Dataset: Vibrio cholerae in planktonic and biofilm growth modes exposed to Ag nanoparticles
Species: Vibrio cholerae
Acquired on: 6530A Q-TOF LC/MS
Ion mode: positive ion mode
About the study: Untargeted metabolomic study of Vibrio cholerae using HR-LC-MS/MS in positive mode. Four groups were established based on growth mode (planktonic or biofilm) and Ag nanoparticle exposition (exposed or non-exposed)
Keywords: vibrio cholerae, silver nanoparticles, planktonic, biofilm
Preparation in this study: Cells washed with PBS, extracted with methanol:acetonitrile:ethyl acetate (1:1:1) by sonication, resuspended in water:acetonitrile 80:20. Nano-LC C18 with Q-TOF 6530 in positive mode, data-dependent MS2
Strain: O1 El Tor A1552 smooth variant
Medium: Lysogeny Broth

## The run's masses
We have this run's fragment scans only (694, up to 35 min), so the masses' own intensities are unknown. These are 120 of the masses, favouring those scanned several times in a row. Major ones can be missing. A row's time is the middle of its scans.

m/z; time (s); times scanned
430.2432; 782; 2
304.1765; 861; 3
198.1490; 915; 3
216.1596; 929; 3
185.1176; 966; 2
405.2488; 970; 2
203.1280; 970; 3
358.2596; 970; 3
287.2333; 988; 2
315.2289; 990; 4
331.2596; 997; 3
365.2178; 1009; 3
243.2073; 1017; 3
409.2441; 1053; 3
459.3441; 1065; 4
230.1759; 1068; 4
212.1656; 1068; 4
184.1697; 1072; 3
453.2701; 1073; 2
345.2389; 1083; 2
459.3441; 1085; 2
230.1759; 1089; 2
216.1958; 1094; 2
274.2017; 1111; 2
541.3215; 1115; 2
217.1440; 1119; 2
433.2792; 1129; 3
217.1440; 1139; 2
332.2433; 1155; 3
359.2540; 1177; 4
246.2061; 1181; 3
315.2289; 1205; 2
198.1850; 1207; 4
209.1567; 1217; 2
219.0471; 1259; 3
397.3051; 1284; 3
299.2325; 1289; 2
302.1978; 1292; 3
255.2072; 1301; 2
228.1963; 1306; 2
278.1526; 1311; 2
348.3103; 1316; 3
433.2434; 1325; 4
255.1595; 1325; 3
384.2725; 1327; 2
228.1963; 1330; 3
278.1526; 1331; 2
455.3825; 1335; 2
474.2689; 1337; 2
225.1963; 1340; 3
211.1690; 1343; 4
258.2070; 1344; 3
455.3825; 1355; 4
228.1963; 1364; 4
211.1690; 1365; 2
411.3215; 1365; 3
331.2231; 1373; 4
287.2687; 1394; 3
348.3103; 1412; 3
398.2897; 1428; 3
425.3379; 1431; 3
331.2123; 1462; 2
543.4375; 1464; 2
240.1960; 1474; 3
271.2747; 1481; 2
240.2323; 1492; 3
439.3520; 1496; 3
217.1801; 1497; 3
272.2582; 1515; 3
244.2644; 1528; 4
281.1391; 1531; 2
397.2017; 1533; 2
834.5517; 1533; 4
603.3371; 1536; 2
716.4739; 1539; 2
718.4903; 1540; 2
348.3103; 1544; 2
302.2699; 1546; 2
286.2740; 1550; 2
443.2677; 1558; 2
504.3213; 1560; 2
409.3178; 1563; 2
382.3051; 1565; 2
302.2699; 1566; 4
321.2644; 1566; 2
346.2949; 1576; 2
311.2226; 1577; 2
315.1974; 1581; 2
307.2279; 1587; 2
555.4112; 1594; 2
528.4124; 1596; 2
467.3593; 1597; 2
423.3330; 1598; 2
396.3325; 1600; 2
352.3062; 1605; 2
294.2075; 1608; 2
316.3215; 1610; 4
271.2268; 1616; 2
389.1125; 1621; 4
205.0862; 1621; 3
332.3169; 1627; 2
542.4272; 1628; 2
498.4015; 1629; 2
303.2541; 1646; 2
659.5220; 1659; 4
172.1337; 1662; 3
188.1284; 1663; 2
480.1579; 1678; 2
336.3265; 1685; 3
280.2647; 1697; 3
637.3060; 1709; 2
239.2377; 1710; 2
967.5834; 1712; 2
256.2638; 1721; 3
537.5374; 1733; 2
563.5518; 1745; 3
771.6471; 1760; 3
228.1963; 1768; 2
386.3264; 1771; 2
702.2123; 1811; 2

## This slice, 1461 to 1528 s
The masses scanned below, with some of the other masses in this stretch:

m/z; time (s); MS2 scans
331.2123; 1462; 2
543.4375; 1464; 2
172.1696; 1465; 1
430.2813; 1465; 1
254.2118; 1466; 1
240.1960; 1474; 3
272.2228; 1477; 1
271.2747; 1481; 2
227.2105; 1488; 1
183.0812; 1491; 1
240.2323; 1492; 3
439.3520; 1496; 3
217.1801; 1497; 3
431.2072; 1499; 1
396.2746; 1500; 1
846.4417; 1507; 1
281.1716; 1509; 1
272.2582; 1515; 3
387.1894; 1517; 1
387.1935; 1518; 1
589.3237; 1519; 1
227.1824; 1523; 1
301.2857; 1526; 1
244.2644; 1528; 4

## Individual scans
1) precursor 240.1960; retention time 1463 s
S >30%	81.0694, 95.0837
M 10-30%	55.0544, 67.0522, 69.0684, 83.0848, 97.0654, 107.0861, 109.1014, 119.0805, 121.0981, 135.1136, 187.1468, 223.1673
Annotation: Fragments: 109.1014 C8H13+, 107.0861 C8H11+, 95.0837 C7H11+, 81.0694 C6H9+. The ion is C14H26NO2+.

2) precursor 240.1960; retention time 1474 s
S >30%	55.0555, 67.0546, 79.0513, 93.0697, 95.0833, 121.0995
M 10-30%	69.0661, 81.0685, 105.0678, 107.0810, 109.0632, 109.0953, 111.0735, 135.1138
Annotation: The ion is C14H26NO2+. This scan alone may not settle the call.

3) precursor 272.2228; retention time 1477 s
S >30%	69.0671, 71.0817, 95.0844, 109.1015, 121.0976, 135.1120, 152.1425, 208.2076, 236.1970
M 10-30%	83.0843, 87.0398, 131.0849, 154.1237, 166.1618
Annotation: The ion is C15H30NO3+. This scan alone may not settle the call.

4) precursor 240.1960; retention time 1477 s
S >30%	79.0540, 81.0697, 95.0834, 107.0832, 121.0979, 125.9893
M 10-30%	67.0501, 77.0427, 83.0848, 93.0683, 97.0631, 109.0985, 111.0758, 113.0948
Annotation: Assigned product ions: 113.0948 C7H13O+, 97.0631 C6H9O+, 93.0683 C7H9+, 83.0848 C6H11+, 81.0697 C6H9+, 79.0540 C6H7+. The ion is C14H26NO2+. Some main peaks are unassigned, so the spectrum may be mixed.

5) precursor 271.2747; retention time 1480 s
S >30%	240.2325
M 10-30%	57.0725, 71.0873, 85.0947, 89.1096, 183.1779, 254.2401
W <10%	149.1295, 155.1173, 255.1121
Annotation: Precursor loses CH5N to 240.2325. Likely formula C16H34N2O ([M+H]+, ion C16H35N2O+). This scan alone may not settle the call.

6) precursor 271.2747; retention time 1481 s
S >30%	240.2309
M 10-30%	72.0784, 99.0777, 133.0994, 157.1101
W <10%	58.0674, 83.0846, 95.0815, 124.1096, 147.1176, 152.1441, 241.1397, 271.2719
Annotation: Precursor loses CH5N to 240.2309. Likely formula C16H34N2O ([M+H]+, ion C16H35N2O+). This scan alone may not settle the call.

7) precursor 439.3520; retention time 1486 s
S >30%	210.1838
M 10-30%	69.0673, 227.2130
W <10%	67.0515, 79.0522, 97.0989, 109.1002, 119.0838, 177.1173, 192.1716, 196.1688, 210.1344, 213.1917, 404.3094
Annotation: Best ion formula, uncertain: C25H47N2O4+. This scan alone may not settle the call.
Chance of each structure for C25H46N2O4 [M+H]+: CCCC(=O)C(O)C(CC1CCCCC1)NC(=O)C(CC(C)C)NC(=O)CCC(C)C, p=24%; C=C(OC(C)C(=O)CC)C(CC(C)C)N(C)C(=O)CNC(=O)C(CC(C)C)C(C)CC, p=17%; CC(C)CCC(=O)NC(CC(C)C)C(=O)NC(CC1CCCCC1)C(O)C(=O)C(C)C, p=11%; something else, p=48%

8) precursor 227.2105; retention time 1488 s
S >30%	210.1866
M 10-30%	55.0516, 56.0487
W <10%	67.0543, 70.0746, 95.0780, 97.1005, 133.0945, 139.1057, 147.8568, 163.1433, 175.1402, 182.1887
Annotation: Best ion formula, uncertain: C13H27N2O+. This scan alone may not settle the call.

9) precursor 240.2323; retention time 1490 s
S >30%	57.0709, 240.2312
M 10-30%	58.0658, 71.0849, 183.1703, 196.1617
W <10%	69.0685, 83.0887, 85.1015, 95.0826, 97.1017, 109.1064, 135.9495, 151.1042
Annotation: Fragments: 97.1017 C7H13+, 85.1015 C6H13+, 71.0849 C5H11+, 69.0685 C5H9+, 58.0658 C3H8N+, 57.0709 C4H9+. Likely formula C15H29NO ([M+H]+, ion C15H30NO+).

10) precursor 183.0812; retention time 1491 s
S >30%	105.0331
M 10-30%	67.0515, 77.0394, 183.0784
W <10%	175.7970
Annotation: Peaks explained: 105.0331 C7H5O+, 77.0394 C6H5+. Likely formula C13H10O ([M+H]+, ion C13H11O+). Class: Benzene and substituted derivatives.
Chance of each structure for C13H10O [M+H]+: Benzophenone, O=C(c1ccccc1)c1ccccc1, p=48%; 1-phenylhepta-3,5-diyn-1-one, CC#CC#CCC(=O)c1ccccc1, p=4%; something else, p=48%

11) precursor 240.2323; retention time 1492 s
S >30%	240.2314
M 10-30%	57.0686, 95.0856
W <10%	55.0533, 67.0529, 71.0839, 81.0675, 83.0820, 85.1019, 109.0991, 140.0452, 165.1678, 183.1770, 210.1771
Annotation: The ion is C15H30NO+.

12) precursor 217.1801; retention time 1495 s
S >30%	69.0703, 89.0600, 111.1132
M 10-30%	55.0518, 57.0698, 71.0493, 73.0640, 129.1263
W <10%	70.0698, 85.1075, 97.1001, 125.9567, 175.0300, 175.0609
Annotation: Peaks explained: 129.1263 C8H17O+, 69.0703 C5H9+. Likely formula C12H24O3 ([M+H]+, ion C12H25O3+).
Chance of each structure for C12H24O3 [M+H]+: CC(C)C(=O)OCC(C)(C)C(O)C(C)C, p=28%; (1-hydroxy-2,2,4-trimethylpentan-3-yl) 2-methylpropanoate, CC(C)C(=O)OC(C(C)C)C(C)(C)CO, p=7%; 3-hydroxy-2,4,4-trimethylpentyl 2-methylpropanoate, CC(C)C(=O)OCC(C)C(O)C(C)(C)C, p=3%; CC(C)C(=O)OC(C(C)CO)C(C)(C)C, p=3%; something else, p=59%

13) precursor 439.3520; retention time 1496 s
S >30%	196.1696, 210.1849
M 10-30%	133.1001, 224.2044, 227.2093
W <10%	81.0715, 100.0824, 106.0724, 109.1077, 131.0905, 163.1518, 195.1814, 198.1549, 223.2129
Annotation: Best ion formula, uncertain: C25H47N2O4+. This scan alone may not settle the call.

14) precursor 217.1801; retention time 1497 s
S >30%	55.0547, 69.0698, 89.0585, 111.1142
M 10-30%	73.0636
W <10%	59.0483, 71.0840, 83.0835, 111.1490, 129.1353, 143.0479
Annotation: Likely formula C12H24O3 ([M+H]+, ion C12H25O3+).
Chance of each structure for C12H24O3 [M+H]+: CC(C)C(=O)OCC(C)(C)C(O)C(C)C, p=28%; (1-hydroxy-2,2,4-trimethylpentan-3-yl) 2-methylpropanoate, CC(C)C(=O)OC(C(C)C)C(C)(C)CO, p=7%; 3-hydroxy-2,4,4-trimethylpentyl 2-methylpropanoate, CC(C)C(=O)OCC(C)C(O)C(C)(C)C, p=3%; CC(C)C(=O)OC(C(C)CO)C(C)(C)C, p=3%; something else, p=59%

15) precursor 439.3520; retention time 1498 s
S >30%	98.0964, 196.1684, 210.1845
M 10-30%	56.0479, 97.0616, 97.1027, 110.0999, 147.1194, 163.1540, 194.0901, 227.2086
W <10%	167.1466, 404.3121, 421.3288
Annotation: Best ion formula, uncertain: C25H47N2O4+. This scan alone may not settle the call.

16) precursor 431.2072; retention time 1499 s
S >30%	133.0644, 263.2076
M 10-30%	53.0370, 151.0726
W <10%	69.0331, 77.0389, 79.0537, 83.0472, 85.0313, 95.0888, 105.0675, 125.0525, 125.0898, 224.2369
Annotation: Likely formula C24H30O7 ([M+H]+, ion C24H31O7+). Class: Benzene and substituted derivatives. This scan alone may not settle the call.

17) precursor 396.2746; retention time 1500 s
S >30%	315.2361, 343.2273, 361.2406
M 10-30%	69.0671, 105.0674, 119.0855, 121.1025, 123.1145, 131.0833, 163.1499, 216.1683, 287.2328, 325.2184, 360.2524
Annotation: Precursor loses 2 H2O to 360.2524. Fragment formulas: 360.2524 C22H34NO3+, 343.2273 C22H31O3+, 287.2328 C20H31O+, 131.0833 C10H11+, 119.0855 C9H11+. Best ion formula, uncertain: C22H38NO5+.

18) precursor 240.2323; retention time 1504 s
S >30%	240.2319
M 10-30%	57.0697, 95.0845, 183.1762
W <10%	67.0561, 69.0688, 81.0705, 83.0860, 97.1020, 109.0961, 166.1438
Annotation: Assigned ions: 95.0845 C7H11+, 57.0697 C4H9+. The ion is C15H30NO+.

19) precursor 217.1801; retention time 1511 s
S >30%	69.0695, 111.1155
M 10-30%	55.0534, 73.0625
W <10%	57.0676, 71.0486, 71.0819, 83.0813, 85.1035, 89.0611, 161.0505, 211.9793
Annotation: Fragments: 111.1155 C8H15+, 71.0486 C4H7O+, 69.0695 C5H9+, 55.0534 C4H7+. Likely formula C12H24O3 ([M+H]+, ion C12H25O3+).
Chance of each structure for C12H24O3 [M+H]+: CC(C)C(=O)OCC(C)(C)C(O)C(C)C, p=28%; (1-hydroxy-2,2,4-trimethylpentan-3-yl) 2-methylpropanoate, CC(C)C(=O)OC(C(C)C)C(C)(C)CO, p=7%; 3-hydroxy-2,4,4-trimethylpentyl 2-methylpropanoate, CC(C)C(=O)OCC(C)C(O)C(C)(C)C, p=3%; CC(C)C(=O)OC(C(C)CO)C(C)(C)C, p=3%; something else, p=59%

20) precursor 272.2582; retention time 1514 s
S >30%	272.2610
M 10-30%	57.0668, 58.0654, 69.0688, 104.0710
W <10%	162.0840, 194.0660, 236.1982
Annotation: Fragments with one fitting formula: 104.0710 C4H10NO2+, 69.0688 C5H9+, 58.0654 C3H8N+. Ranked ion formulas (unconfirmed): C16H34NO2+ 0.42. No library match.

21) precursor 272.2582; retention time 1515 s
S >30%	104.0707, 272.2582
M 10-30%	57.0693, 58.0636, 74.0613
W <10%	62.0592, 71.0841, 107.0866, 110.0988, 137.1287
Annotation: Assigned ions: 104.0707 C4H10NO2+, 58.0636 C3H8N+, 57.0693 C4H9+. [M+H]+ of C16H33NO2; probably 2-(Dodecyldimethylammonio)acetate, CCCCCCCCCCCC[N+](C)(C)CC(=O)[O-] or a near isomer. Class: Carboxylic acids and derivatives.

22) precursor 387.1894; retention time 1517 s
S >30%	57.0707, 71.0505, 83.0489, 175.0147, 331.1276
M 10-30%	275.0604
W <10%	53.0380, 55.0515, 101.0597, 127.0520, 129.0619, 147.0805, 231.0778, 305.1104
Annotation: Best ion formula, uncertain: C21H27N2O5+. This scan alone may not settle the call.

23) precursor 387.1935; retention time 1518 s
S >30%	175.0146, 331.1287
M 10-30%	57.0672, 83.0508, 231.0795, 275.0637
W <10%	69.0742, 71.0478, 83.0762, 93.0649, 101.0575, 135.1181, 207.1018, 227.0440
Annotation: Precursor loses C4H8 to 331.1287. Best ion formula, uncertain: C21H27N2O5+.

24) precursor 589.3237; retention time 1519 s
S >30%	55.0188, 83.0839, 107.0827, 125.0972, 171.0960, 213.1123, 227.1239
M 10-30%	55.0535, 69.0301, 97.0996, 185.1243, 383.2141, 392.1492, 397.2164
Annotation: Fragments with one fitting formula: 125.0972 C8H13O+, 97.0996 C7H13+, 83.0839 C6H11+, 55.0535 C4H7+, 55.0188 C3H3O+. No formula scored well. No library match.

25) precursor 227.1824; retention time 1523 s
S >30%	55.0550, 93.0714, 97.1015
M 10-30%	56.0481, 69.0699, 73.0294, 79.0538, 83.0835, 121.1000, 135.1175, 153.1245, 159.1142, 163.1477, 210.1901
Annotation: Fragments with one fitting formula: 135.1175 C10H15+, 97.1015 C7H13+, 83.0835 C6H11+, 69.0699 C5H9+, 55.0550 C4H7+. No formula scored well. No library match.

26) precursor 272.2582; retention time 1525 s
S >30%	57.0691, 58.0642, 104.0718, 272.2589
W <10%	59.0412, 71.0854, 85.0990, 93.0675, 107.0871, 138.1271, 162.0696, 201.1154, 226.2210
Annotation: Best ion formula, uncertain: C16H34NO2+. This scan alone may not settle the call.

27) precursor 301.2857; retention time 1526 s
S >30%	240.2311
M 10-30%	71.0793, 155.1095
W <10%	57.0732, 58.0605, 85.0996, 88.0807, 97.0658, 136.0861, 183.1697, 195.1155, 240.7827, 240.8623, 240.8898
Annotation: Fragments: 240.2311 C15H30NO+, 97.0658 C6H9O+. Likely formula C17H36N2O2 ([M+H]+, ion C17H37N2O2+).
Chance of each structure for C17H36N2O2 [M+H]+: lauramidopropyl dimethylamine oxide, CCCCCCCCCCCC(=O)NCCC[N+](C)(C)[O-], p=44%; something else, p=56%

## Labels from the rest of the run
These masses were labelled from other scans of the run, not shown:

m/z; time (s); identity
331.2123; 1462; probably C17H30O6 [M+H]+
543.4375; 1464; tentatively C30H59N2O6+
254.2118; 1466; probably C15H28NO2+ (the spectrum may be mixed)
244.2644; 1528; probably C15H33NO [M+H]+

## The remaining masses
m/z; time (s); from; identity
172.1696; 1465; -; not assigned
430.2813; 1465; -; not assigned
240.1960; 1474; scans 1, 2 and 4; C14H26NO2+
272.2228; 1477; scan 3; probably C15H30NO3+
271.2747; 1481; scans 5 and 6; probably C16H34N2O [M+H]+
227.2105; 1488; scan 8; tentatively C13H27N2O+
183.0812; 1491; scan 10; probably C13H10O [M+H]+
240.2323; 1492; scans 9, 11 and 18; probably C15H29NO [M+H]+
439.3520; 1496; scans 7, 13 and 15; tentatively C25H47N2O4+
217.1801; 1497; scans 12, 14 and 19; probably C12H24O3 [M+H]+
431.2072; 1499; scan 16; probably C24H30O7 [M+H]+
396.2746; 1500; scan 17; tentatively C22H38NO5+
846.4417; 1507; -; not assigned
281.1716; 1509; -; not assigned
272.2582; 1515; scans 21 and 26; likely 2-(Dodecyldimethylammonio)acetate or an isomer, C16H33NO2 [M+H]+, usually a lab contaminant
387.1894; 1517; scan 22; tentatively C21H27N2O5+
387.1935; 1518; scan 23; tentatively C21H27N2O5+
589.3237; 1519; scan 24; not assigned
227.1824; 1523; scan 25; not assigned
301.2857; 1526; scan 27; probably C17H36N2O2 [M+H]+